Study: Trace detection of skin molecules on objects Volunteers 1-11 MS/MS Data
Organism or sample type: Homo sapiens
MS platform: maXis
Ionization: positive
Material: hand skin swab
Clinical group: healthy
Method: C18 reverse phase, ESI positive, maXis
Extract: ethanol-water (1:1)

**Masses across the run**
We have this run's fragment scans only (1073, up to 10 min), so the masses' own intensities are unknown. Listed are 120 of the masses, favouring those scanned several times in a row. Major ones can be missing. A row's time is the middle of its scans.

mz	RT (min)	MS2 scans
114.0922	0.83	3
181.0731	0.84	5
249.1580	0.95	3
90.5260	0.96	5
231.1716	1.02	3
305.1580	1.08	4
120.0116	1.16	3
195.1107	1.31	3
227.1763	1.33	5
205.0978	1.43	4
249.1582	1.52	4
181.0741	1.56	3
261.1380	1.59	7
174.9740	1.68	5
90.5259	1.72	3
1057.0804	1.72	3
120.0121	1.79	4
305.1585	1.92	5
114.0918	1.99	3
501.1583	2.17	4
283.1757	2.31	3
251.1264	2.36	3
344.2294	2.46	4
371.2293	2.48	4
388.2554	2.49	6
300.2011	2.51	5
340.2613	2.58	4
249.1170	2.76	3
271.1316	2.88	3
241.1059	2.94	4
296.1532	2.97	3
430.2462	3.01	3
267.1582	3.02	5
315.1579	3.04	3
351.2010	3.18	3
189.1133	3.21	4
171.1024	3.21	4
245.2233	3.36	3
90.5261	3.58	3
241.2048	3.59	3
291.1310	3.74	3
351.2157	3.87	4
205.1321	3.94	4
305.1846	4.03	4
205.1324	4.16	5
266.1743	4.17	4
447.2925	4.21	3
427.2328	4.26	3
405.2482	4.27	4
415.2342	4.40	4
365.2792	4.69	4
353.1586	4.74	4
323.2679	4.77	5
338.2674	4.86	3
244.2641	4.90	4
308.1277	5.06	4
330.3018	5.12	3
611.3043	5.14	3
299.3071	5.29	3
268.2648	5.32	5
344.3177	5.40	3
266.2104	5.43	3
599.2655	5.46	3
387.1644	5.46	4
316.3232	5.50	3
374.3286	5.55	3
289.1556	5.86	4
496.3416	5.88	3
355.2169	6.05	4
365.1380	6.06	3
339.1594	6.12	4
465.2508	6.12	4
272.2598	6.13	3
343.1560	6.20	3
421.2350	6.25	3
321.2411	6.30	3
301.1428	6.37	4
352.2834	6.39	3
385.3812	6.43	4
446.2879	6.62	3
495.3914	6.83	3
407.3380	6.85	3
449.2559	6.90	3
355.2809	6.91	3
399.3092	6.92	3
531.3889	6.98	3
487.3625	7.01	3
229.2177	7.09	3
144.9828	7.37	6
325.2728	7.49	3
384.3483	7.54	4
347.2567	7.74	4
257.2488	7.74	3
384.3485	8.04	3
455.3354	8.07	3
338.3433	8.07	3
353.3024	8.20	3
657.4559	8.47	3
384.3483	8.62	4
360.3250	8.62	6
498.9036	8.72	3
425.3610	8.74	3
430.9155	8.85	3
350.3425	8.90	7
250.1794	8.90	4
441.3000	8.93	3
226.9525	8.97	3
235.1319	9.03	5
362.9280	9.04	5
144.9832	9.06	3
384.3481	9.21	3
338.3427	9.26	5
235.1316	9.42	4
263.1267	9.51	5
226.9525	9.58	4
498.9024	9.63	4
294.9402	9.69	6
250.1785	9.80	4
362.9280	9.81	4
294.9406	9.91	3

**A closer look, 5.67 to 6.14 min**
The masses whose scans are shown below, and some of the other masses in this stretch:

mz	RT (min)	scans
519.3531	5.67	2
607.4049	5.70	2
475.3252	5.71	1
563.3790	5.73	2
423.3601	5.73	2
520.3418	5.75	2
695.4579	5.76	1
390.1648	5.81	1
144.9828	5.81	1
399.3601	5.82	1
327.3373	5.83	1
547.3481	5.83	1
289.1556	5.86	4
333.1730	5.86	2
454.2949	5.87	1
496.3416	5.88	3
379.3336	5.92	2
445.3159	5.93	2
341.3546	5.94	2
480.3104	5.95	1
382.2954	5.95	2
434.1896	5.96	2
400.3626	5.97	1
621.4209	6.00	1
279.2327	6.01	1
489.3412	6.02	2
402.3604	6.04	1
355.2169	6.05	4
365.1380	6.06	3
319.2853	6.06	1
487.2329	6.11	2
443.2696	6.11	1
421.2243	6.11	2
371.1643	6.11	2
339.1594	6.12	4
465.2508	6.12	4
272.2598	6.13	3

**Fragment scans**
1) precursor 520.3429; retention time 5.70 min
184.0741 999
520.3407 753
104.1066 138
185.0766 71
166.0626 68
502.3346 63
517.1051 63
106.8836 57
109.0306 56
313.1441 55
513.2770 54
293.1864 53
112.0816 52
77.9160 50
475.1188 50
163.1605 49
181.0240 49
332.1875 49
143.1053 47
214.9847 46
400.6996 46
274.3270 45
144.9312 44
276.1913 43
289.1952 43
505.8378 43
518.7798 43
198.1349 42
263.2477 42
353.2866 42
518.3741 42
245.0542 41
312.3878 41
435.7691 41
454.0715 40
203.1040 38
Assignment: LPC 18:2, C26H50NO7P, [M+H]+; lysophosphatidylcholine by its class-specific fragments.
Annotated peaks:
  104.1066 C5H14NO+
  166.0626 C5H13NO3P+
  184.0741 C5H15NO4P+
  293.1864 C14H30O4P+
  520.3407 C26H51NO7P+ (precursor)

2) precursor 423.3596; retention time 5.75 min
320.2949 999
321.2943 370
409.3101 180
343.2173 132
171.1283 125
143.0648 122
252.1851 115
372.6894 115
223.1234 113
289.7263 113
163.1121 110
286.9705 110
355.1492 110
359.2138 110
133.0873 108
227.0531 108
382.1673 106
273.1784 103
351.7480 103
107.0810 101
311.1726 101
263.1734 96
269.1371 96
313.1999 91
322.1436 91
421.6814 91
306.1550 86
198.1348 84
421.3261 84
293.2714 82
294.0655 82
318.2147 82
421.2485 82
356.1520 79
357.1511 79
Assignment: Small ions: 163.1121 C11H15O+, 107.0810 C3H11N2O2+.

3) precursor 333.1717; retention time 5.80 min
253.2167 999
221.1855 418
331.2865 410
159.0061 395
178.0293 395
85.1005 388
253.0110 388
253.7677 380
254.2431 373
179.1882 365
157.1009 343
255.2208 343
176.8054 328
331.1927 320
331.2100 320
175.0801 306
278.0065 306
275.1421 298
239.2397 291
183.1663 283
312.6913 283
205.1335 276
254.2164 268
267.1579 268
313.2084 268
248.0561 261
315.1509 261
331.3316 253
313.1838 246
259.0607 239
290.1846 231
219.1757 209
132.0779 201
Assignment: Best ion formula, uncertain: C14H30NaO5S+. A better scan would help confirm this. Some main peaks are unassigned, so the spectrum may be mixed.

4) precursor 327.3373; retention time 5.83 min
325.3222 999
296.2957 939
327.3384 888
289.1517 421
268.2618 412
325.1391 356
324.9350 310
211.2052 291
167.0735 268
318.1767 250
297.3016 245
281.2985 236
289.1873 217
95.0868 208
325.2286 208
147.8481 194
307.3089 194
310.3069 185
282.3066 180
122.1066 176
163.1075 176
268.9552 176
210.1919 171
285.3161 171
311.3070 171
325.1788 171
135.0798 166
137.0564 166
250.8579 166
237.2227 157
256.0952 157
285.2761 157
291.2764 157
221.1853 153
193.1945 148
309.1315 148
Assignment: Mass differences fit NH3 to 310.3069, C3H9N to 268.2618.

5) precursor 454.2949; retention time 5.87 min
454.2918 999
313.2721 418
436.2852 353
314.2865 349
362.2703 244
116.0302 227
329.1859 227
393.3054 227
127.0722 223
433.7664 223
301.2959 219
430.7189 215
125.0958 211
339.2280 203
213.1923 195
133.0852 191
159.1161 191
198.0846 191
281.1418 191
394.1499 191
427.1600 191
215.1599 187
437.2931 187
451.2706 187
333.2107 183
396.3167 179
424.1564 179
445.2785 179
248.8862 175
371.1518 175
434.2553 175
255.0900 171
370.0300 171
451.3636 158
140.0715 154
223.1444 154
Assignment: Lipid: LPE 16:0 (C21H44NO7P, [M+H]+).
Annotated peaks:
  125.0958 C8H13O+
  133.0852 C6H13O3+
  140.0715 C7H10NO2+
  159.1161 C12H15+
  223.1444 C10H24O3P+
  313.2721 C19H37O3+
  339.2280 C16H36O5P+
  454.2918 C21H45NO7P+ (precursor)

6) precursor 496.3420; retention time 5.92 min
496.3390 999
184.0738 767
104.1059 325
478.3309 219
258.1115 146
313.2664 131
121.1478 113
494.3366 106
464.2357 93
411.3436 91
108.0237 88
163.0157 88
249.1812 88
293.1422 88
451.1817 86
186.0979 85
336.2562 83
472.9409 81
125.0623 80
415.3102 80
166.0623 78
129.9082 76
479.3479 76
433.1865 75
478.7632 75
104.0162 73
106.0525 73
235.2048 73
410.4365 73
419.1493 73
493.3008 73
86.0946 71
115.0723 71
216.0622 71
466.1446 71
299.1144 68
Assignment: Fragments are those of a lysophosphatidylcholine. Mass fits LPC 16:0, C24H50NO7P, as [M+H]+. The spectrum gives chain length, not branching or attachment site.
Annotated peaks:
  104.1059 C5H14NO+
  163.0157 C5H8O4P+
  166.0623 C5H13NO3P+
  184.0738 C5H15NO4P+
  216.0622 C5H15NO6P+
  235.2048 C16H27O+
  478.3309 C24H49NO6P+ (loss of H2O)
  496.3390 C24H51NO7P+ (precursor)

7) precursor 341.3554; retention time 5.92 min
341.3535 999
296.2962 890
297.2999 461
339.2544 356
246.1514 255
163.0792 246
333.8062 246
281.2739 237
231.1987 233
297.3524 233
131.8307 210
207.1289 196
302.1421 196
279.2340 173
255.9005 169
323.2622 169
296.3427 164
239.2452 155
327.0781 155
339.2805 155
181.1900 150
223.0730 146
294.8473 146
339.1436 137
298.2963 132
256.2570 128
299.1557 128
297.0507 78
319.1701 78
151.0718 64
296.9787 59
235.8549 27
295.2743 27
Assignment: Best ion formula, uncertain: C21H45N2O+.

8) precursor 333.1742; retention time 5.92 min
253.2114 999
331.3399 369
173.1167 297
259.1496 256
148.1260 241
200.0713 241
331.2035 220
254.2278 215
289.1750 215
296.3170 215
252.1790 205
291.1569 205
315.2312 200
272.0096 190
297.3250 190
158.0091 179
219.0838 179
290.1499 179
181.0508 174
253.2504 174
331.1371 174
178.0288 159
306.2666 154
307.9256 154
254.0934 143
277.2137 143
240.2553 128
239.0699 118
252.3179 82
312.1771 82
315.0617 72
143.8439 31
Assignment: Best ion formula, uncertain: C14H30NaO5S+. A better scan would help confirm this. Some main peaks are unassigned, so the spectrum may be mixed.

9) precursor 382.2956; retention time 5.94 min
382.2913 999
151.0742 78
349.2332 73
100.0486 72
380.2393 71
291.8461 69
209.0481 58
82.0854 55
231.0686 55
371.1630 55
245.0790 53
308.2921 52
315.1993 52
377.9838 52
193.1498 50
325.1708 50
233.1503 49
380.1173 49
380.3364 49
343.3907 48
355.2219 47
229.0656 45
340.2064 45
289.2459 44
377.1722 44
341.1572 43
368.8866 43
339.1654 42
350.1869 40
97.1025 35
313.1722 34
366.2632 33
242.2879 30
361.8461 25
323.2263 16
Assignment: Best ion formula, uncertain: C20H41NNaO4+. Another ion of the same compound would help confirm this.

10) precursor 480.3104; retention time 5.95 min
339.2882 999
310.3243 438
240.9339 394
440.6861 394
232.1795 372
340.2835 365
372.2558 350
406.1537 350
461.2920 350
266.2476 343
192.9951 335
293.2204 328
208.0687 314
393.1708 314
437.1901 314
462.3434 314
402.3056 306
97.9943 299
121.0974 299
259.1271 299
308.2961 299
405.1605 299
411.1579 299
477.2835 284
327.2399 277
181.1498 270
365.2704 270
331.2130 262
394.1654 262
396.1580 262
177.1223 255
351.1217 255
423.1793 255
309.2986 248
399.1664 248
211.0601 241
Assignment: LPE 18:1, C23H46NO7P, [M+H]+; lysophosphatidylethanolamine by its class-specific fragments.
Annotated peaks:
  266.2476 C17H32NO+
  308.2961 C20H38NO+
  339.2882 C21H39O3+
  340.2835 C20H38NO3+
  365.2704 C22H37O4+

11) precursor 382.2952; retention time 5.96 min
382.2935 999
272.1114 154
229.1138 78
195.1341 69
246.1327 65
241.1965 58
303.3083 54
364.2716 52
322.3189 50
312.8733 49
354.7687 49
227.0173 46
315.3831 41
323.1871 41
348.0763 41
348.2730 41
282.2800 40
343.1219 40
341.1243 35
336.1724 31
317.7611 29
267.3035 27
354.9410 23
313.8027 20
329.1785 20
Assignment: Best ion formula, uncertain: C20H41NNaO4+. Another ion of the same compound would help confirm this.

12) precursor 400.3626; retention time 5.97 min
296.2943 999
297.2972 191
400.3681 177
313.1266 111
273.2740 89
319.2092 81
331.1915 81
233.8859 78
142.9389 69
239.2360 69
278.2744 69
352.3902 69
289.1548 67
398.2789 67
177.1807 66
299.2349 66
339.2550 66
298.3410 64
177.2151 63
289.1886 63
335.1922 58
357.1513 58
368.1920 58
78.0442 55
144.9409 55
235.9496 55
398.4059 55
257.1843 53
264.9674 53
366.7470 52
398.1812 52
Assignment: Candidate ion formulas, none certain: C27H46NO+ 0.14.

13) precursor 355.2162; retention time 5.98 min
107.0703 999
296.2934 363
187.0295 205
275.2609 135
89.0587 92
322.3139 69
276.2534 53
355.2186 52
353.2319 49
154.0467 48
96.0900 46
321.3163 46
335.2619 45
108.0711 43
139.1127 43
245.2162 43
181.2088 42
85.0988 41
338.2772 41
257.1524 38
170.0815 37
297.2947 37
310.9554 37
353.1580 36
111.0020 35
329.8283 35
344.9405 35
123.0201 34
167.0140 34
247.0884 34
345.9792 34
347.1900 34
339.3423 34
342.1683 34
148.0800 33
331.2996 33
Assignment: Best ion formula, uncertain: C16H35O6S+. Another ion of the same compound would help confirm this.
Annotated peaks:
  89.0587 C4H9O2+
  107.0703 C4H11O3+
  139.1127 C9H15O+
  355.2186 C16H35O6S+ (precursor)

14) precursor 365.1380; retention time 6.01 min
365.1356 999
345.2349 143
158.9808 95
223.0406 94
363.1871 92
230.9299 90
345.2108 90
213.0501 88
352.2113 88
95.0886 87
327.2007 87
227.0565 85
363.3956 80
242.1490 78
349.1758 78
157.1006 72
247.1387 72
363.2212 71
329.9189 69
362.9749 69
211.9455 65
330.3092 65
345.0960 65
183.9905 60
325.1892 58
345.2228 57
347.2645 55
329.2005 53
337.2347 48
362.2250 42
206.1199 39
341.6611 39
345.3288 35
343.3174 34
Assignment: Best ion formula, uncertain: C20H22NaO5+. Another ion of the same compound would help confirm this.

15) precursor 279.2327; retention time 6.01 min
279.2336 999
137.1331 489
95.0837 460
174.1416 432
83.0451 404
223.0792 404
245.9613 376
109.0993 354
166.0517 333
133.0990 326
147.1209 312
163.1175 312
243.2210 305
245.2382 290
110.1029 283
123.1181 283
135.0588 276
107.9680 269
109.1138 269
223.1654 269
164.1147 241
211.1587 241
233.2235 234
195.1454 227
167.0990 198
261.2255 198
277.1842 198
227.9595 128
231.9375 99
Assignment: Best ion formula, uncertain: C18H31O2+. A better scan would help confirm this. Some main peaks are unassigned, so the spectrum may be mixed.

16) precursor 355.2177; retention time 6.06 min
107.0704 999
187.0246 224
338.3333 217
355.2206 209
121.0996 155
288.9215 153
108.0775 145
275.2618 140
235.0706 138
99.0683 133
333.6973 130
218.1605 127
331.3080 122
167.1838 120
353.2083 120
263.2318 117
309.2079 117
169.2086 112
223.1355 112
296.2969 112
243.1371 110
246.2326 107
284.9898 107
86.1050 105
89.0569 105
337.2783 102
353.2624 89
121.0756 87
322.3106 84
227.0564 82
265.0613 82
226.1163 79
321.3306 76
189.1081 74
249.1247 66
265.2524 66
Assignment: Likely 2-(2-dodecoxyethoxy)ethyl hydrogen sulfate, CCCCCCCCCCCCOCCOCCOS(=O)(=O)O or a close isomer (C16H34O6S, [M+H]+). Some main peaks are unassigned, so the spectrum may be mixed.

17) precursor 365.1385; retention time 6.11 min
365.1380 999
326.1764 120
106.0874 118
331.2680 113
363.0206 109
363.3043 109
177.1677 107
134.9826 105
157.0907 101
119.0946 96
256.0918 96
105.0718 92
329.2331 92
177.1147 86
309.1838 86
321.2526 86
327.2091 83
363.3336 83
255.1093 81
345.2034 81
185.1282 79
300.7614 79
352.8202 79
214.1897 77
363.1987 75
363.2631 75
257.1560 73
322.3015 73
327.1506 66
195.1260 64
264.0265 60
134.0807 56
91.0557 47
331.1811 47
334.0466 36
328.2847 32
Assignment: Best ion formula, uncertain: C20H22NaO5+. Another ion of the same compound would help confirm this.

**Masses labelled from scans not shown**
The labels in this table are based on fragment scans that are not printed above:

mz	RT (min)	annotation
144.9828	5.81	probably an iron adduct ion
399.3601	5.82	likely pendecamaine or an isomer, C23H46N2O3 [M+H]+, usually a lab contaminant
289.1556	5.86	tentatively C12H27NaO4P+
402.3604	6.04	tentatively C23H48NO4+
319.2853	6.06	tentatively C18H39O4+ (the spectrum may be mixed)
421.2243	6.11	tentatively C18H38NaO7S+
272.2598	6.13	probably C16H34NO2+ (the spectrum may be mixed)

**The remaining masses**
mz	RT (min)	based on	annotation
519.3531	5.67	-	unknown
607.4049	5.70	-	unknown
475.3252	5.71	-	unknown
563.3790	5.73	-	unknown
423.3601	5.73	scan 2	unknown
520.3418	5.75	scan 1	LPC 18:2, C26H50NO7P [M+H]+
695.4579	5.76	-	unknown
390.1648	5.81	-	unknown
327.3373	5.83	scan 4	unknown
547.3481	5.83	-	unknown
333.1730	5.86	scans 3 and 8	tentatively C14H30NaO5S+ (the spectrum may be mixed)
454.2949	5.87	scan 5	LPE 16:0, C21H44NO7P [M+H]+
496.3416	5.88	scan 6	LPC 16:0, C24H50NO7P [M+H]+
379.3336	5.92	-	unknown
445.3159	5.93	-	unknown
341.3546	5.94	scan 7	tentatively C21H45N2O+
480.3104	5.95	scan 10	LPE 18:1, C23H46NO7P [M+H]+
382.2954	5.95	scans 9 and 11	tentatively C20H41NNaO4+
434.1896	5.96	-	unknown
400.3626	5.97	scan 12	unknown
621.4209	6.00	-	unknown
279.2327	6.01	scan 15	tentatively C18H31O2+ (the spectrum may be mixed)
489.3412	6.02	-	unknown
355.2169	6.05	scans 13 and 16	likely 2-(2-dodecoxyethoxy)ethyl hydrogen sulfate or an isomer, C16H34O6S [M+H]+ (the spectrum may be mixed), usually a lab contaminant
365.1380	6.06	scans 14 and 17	tentatively C20H22NaO5+
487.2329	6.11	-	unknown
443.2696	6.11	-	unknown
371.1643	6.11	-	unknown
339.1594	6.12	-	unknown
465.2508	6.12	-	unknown